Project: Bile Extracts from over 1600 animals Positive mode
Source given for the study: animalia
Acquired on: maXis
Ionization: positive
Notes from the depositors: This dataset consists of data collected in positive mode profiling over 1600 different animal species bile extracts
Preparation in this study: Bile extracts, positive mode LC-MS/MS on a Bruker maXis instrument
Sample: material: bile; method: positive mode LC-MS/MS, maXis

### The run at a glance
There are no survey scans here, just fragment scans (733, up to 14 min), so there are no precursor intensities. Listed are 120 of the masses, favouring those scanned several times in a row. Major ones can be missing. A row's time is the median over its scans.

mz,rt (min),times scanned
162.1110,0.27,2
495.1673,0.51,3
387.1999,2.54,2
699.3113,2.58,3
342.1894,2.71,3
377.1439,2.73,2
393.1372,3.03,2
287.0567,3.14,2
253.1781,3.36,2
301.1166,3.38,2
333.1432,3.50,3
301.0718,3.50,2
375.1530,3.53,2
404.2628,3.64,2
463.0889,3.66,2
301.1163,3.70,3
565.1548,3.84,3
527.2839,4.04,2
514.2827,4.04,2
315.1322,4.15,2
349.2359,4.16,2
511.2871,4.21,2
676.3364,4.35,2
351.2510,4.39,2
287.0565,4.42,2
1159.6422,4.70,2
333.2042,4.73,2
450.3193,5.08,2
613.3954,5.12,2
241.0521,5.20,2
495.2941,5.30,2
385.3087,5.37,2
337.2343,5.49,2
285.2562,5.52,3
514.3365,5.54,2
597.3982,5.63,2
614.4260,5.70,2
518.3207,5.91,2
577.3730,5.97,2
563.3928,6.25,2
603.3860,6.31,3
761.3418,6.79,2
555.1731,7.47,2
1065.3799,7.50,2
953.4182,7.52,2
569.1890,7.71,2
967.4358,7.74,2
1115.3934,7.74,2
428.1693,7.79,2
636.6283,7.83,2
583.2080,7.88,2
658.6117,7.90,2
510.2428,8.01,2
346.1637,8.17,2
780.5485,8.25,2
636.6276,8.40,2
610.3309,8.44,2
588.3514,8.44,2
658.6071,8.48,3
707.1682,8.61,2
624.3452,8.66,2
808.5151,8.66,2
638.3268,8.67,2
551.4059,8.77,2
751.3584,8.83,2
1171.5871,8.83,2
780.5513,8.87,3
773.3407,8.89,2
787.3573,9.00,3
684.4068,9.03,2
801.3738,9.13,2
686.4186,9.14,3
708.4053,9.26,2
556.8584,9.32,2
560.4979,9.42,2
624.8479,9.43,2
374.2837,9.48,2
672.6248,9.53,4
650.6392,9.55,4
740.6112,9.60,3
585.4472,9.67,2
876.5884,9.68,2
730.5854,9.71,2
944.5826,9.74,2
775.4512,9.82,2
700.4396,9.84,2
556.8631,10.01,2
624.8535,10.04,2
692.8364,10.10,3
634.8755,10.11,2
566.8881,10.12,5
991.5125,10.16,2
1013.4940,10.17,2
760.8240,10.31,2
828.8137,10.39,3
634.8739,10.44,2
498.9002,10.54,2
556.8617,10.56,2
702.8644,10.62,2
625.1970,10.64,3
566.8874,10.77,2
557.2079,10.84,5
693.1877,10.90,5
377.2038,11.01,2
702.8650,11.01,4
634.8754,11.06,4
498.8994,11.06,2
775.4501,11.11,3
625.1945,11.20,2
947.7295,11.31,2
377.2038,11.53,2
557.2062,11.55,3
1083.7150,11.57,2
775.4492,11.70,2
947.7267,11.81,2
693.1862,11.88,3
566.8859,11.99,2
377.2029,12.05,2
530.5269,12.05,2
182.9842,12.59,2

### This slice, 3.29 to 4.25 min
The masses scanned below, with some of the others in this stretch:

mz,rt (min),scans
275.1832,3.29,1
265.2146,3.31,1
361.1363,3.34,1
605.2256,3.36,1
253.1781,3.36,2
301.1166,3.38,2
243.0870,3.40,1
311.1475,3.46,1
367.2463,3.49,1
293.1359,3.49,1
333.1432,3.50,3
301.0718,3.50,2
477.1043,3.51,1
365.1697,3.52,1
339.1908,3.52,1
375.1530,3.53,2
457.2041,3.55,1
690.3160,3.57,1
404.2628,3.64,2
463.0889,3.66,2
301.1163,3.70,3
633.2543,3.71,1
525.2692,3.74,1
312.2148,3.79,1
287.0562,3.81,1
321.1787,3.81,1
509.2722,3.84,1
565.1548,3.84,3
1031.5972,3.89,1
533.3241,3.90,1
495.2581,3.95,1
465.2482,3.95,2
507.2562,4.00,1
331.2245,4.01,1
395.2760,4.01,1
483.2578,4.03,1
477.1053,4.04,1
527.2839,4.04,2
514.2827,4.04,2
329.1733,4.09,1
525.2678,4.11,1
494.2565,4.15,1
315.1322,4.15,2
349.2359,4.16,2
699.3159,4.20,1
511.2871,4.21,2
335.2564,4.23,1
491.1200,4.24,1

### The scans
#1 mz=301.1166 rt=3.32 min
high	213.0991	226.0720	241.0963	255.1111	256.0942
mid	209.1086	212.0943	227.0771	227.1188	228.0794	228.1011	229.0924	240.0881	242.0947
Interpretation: Ion C16H17N2O4+, likely [M+H]+ of C16H16N2O4; structure open.
Ranked candidates for C16H16N2O4 [M+H]+: C=CC1=C(C)C(=CC2=NC(=O)C(CCC(=O)O)=C2C)NC1=O (0.14); CCc1cc(=O)n(C)c2c1C(=O)C1=C(NC(O)C=C1C)C2=O (0.04); none of these (0.82)
Assigned peaks: 256.0942: C15H14NO3+ loss of CH3NO; 255.1111: C15H15N2O2+ loss of CH2O2; 241.0963: C14H13N2O2+ loss of C2H4O2; 240.0881: C14H12N2O2+•; 228.1011: C14H14NO2+ loss of C2H3NO2; 226.0720: C13H10N2O2+•

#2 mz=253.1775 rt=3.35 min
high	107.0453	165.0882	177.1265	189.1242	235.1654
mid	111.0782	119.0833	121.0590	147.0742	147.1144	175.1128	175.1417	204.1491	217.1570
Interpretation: Ion formula probably C15H25O3+. This scan alone may not settle the call. Some main peaks are unassigned, so the spectrum may be mixed.

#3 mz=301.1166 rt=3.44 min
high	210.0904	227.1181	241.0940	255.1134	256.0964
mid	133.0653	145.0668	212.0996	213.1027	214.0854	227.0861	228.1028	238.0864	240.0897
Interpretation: Ion C16H17N2O4+, likely [M+H]+ of C16H16N2O4; structure open.

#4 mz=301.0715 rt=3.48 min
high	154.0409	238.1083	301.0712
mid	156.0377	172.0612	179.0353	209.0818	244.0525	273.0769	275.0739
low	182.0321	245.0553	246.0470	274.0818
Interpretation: Ion C16H14ClN2O2+, likely [M+H]+ of C16H13ClN2O2; structure open. Likely class: Benzodiazepines.
Ranked candidates for C16H13ClN2O2 [M+H]+: CN1C(=O)CN=C(c2cccc(O)c2)c2cc(Cl)ccc21 (0.17); CN1C(=O)CN=C(c2ccc(O)cc2)c2cc(Cl)ccc21 (0.11); CN1C(=O)CN=C(c2ccccc2O)c2cc(Cl)ccc21 (in silico) (0.03); none of these (0.69)
Assigned peaks: 301.0712: C16H14ClN2O2+ precursor; 273.0769: C15H14ClN2O+ loss of CO; 238.1083: C15H14N2O+•; 179.0353: C9H8ClN2+; 172.0612: C10H8N2O+•; 154.0409: C8H9ClN+

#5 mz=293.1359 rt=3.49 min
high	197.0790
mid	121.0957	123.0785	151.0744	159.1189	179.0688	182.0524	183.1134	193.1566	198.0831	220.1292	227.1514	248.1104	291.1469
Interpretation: Low-mass fragments fit 121.0957 C4H13N2O2+.

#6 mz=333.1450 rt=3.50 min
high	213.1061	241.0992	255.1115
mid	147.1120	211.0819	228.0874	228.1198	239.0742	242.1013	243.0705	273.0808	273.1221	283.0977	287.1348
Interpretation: Ion formula probably C17H21N2O5+. This scan alone may not settle the call.

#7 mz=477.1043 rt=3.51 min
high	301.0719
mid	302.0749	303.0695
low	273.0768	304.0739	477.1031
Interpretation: Losses from the precursor: C6H8O6 to 301.0719. Ranked ion formulas (unconfirmed): C19H25O12S+ 0.18.

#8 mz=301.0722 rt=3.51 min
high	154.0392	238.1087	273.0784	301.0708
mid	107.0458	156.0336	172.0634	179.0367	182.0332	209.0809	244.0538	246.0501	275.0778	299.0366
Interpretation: Ion C16H14ClN2O2+, likely [M+H]+ of C16H13ClN2O2; structure open.
Ranked candidates for C16H13ClN2O2 [M+H]+: CN1C(=O)CN=C(c2cccc(O)c2)c2cc(Cl)ccc21 (0.17); CN1C(=O)CN=C(c2ccc(O)cc2)c2cc(Cl)ccc21 (0.11); CN1C(=O)CN=C(c2ccccc2O)c2cc(Cl)ccc21 (in silico) (0.03); none of these (0.69)
Assigned peaks: 301.0708: C16H14ClN2O2+ precursor; 273.0784: C15H14ClN2O+ loss of CO; 238.1087: C15H14N2O+•; 209.0809: C14H11NO+•; 179.0367: C9H8ClN2+; 154.0392: C11H6O+•

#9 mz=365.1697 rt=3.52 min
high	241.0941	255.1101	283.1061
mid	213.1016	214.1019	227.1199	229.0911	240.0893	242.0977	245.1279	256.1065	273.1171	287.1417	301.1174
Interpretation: Ion C18H25N2O6+, likely [M+H]+ of C18H24N2O6; structure open.

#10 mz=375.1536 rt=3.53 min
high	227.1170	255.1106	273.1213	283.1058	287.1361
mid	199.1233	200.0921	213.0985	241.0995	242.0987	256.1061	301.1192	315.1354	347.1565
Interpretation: Ion C19H23N2O6+, likely [M+H]+ of C19H22N2O6; structure open.
Assigned peaks: 347.1565: C18H23N2O5+ loss of CO; 287.1361: C16H19N2O3+ loss of C3H4O3; 283.1058: C16H15N2O3+ loss of C3H8O3; 273.1213: C15H17N2O3+; 256.1061: C16H16O3+•; 255.1106: C15H15N2O2+; 227.1170: C14H15N2O+; 213.0985: C10H15NO4+•; 200.0921: C12H12N2O+•

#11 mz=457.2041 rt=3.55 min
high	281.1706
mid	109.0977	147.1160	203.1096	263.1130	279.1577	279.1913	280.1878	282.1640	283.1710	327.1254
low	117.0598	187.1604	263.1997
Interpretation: Composition C22H33O10+; not identified further. This scan alone may not settle the call. Some main peaks are unassigned, so the spectrum may be mixed.

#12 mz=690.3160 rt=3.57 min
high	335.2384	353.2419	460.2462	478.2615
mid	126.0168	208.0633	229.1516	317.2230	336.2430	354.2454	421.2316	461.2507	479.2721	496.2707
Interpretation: Low-mass fragments fit 126.0168 C5H4NO3+.

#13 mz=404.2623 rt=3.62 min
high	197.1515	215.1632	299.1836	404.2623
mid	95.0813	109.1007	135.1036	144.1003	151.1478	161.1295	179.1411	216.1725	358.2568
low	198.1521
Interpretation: Precursor ion composition C20H38NO7+; no structure assigned.
Assigned peaks: 404.2623: C20H38NO7+ precursor; 358.2568: C19H36NO5+ loss of CH2O2; 299.1836: C16H27O5+; 216.1725: C15H22N+; 215.1632: C12H23O3+; 197.1515: C12H21O2+; 179.1411: C12H19O+; 151.1478: C11H19+; 144.1003: C7H14NO2+; 109.1007: C8H13+

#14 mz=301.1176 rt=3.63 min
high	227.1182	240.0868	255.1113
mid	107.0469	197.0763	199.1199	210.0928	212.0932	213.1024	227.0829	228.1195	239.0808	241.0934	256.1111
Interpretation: Composition C16H17N2O4+; not identified further. This scan alone may not settle the call.

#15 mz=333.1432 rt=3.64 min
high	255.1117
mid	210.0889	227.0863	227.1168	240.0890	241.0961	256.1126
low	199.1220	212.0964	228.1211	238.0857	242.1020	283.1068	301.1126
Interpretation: Ion C17H21N2O5+, likely [M+H]+ of C17H20N2O5; structure open.
Assigned peaks: 283.1068: C16H15N2O3+; 255.1117: C15H15N2O2+ loss of C2H6O3; 241.0961: C14H13N2O2+ loss of C3H8O3; 238.0857: C15H12NO2+; 227.1168: C14H15N2O+; 210.0889: C14H12NO+; 199.1220: C13H15N2+

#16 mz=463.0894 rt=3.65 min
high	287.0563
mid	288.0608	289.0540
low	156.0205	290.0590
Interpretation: Ion C21H20ClN2O8+, likely [M+H]+ of C21H19ClN2O8; structure open.
Ranked candidates for C21H19ClN2O8 [M+H]+: Oxazepam glucuronide, O=C1Nc2ccc(Cl)cc2C(c2ccccc2)=NC1OC1OC(C(=O)O)C(O)C(O)C1O (0.26); none of these (0.74)
Assigned peaks: 287.0563: C15H12ClN2O2+

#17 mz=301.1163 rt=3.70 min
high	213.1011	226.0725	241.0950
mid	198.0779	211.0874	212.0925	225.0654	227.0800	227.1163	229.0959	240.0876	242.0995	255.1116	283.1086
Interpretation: Composition C16H17N2O4+; not identified further.
Assigned peaks: 255.1116: C15H15N2O2+ loss of CH2O2; 241.0950: C14H13N2O2+ loss of C2H4O2; 240.0876: C14H12N2O2+•; 229.0959: C13H13N2O2+ loss of C3H4O2; 227.1163: C14H15N2O+ loss of C2H2O3; 227.0800: C13H11N2O2+ loss of C3H6O2; 226.0725: C13H10N2O2+•; 225.0654: C13H9N2O2+ loss of C3H8O2; 213.1011: C13H13N2O+ loss of C3H4O3; 212.0925: C13H12N2O+•; 198.0779: C12H10N2O+•

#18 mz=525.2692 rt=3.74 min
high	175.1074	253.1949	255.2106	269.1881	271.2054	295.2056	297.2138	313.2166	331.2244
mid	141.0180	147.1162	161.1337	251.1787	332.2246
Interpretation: Ion formula probably C27H41O10+. This scan alone may not settle the call.

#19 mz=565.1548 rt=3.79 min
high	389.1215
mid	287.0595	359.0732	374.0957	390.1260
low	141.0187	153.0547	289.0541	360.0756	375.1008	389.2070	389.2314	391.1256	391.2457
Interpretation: Ion C26H29O14+, likely [M+H]+ of C26H28O14; structure open.
Assigned peaks: 389.1215: C20H21O8+; 374.0957: C19H18O8+•; 359.0732: C18H15O8+; 287.0595: C8H15O11+

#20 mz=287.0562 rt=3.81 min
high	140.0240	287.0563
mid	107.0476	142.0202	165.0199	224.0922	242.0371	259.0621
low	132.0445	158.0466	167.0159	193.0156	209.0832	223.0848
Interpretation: Composition C15H12ClN2O2+; not identified further.
Assigned peaks: 287.0563: C15H12ClN2O2+ precursor; 259.0621: C14H12ClN2O+ loss of CO; 224.0922: C14H12N2O+•; 223.0848: C14H11N2O+ loss of CHClO; 193.0156: C9H6ClN2O+ loss of C6H6O; 165.0199: C8H6ClN2+; 158.0466: C9H6N2O+•; 107.0476: C7H7O+

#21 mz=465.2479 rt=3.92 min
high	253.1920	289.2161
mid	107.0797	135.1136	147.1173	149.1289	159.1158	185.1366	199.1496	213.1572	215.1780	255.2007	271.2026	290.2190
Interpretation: Ion formula probably C25H37O8+.

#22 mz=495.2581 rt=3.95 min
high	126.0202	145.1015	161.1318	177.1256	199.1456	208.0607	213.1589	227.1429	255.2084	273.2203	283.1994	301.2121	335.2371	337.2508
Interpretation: Ion formula probably C26H40NO6S+. The selected precursor is its M+1 isotope peak.

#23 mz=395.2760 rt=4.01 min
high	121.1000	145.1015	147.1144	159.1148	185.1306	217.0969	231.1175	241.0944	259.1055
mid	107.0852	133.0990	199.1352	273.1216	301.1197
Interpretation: Low-mass fragments fit 159.1148 C12H15+, 121.1000 C9H13+, 107.0852 C8H11+.

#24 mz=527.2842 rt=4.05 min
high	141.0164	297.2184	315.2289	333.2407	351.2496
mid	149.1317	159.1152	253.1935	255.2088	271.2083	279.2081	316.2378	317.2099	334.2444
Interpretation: Ion C27H43O10+, likely [M+H]+ of C27H42O10; structure open. Likely class: Steroids and steroid derivatives.
Ranked candidates for C27H42O10 [M+H]+: CC12CC(=O)C3C(CCC4CC(OC5OC(C(=O)O)C(O)C(O)C5O)CCC43C)C1CCC2C(O)CO (0.08); CC12CCC(O)CC1CCC1C2CCC2(C)C1CCC2(O)C(=O)COC1OC(C(=O)O)C(O)C(O)C1O (0.04); none of these (0.88)
Assigned peaks: 351.2496: C21H35O4+; 333.2407: C21H33O3+; 317.2099: C20H29O3+; 316.2378: C21H32O2+•; 315.2289: C21H31O2+; 297.2184: C21H29O+; 279.2081: C21H27+; 255.2088: C19H27+; 253.1935: C19H25+; 159.1152: C12H15+; 149.1317: C11H17+; 141.0164: C6H5O4+

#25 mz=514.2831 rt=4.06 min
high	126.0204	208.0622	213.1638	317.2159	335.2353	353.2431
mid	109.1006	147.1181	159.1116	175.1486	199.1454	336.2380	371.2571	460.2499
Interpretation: Composition C26H44NO7S+; not identified further.
Ranked candidates for C26H43NO7S [M+H]+: 7-oxo-taurodeoxycholate, CC(CCC(=O)NCCS(=O)(=O)O)C1CCC2C3C(=O)CC4CC(O)CCC4(C)C3CC(O)C12C (0.04); CC(CCC(=O)NCCS(=O)(=O)O)C1CCC2(O)C3C(=O)CC4CC(O)CCC4(C)C3CCC12C (in silico) (0.03); CC(CCC(=O)NCCS(=O)(=O)O)C1CCC2C3C(O)C(O)C4CC(=O)CCC4(C)C3CCC12C (in silico) (0.03); none of these (0.90)
Assigned peaks: 460.2499: C26H38NO4S+ loss of 3 H2O; 353.2431: C24H33O2+; 335.2353: C24H31O+; 208.0622: C7H14NO4S+; 199.1454: C15H19+; 147.1181: C8H19S+; 126.0204: C2H8NO3S+; 109.1006: C8H13+

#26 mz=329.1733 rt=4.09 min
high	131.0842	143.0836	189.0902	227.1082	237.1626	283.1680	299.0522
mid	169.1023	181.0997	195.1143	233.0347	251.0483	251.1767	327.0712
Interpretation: Composition C20H25O4+; not identified further.

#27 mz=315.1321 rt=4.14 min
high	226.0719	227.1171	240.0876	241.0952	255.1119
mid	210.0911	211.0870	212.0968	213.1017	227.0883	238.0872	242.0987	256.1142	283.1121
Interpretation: Ion C17H19N2O4+, likely [M+H]+ of C17H18N2O4; structure open.
Assigned peaks: 255.1119: C15H15N2O2+ loss of C2H4O2; 241.0952: C14H13N2O2+ loss of C3H6O2; 240.0876: C14H12N2O2+•; 227.1171: C14H15N2O+ loss of C3H4O3; 226.0719: C13H10N2O2+•; 213.1017: C13H13N2O+

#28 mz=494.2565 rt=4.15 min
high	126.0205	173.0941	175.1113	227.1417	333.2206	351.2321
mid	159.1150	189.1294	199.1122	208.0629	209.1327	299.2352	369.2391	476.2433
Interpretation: Level 4: C26H40NO6S+.
Assigned peaks: 476.2433: C26H38NO5S+ loss of H2O; 369.2391: C24H33O3+; 351.2321: C21H35O2S+; 299.2352: C21H31O+; 227.1417: C16H19O+; 208.0629: C7H14NO4S+; 189.1294: C10H21OS+; 175.1113: C12H15O+; 173.0941: C12H13O+; 159.1150: C12H15+; 126.0205: C2H8NO3S+

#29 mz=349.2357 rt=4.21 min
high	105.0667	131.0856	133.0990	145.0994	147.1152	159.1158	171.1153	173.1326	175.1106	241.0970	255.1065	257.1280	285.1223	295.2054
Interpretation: Composition C21H33O4+; not identified further.

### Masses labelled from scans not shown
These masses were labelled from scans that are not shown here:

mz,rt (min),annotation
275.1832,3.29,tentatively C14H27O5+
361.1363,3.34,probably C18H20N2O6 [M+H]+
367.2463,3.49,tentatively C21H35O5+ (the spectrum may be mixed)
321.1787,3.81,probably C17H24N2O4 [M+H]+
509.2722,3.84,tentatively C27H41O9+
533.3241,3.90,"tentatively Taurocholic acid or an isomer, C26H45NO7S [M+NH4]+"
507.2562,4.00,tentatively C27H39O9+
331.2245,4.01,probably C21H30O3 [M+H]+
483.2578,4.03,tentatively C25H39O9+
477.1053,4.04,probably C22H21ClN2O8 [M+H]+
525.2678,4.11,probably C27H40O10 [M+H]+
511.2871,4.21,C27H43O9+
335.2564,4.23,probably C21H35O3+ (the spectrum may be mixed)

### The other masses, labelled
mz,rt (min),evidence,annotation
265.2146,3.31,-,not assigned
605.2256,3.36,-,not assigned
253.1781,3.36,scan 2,tentatively C15H25O3+ (the spectrum may be mixed)
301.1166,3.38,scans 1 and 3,probably C16H16N2O4 [M+H]+
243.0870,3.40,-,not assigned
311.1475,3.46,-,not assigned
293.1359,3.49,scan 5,not assigned
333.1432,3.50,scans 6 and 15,probably C17H20N2O5 [M+H]+
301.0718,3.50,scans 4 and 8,probably C16H13ClN2O2 [M+H]+
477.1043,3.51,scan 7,not assigned
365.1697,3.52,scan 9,probably C18H24N2O6 [M+H]+
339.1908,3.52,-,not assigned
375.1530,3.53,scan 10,probably C19H22N2O6 [M+H]+
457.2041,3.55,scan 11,probably C22H33O10+ (the spectrum may be mixed)
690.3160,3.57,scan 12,not assigned
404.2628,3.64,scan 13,C20H38NO7+
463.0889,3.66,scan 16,probably C21H19ClN2O8 [M+H]+
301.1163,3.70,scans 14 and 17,probably C16H17N2O4+
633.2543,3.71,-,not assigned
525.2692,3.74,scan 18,tentatively C27H41O10+
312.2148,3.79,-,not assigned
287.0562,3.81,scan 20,C15H12ClN2O2+
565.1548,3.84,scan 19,probably C26H28O14 [M+H]+
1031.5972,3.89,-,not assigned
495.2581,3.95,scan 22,perhaps an isotope peak of C26H40NO6S+
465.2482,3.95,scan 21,tentatively C25H37O8+
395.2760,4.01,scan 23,not assigned
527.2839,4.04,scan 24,probably C27H42O10 [M+H]+
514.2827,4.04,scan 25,C26H44NO7S+
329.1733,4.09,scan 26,probably C20H25O4+
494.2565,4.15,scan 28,C26H40NO6S+
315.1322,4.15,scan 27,probably C17H18N2O4 [M+H]+
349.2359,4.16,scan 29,probably C21H33O4+
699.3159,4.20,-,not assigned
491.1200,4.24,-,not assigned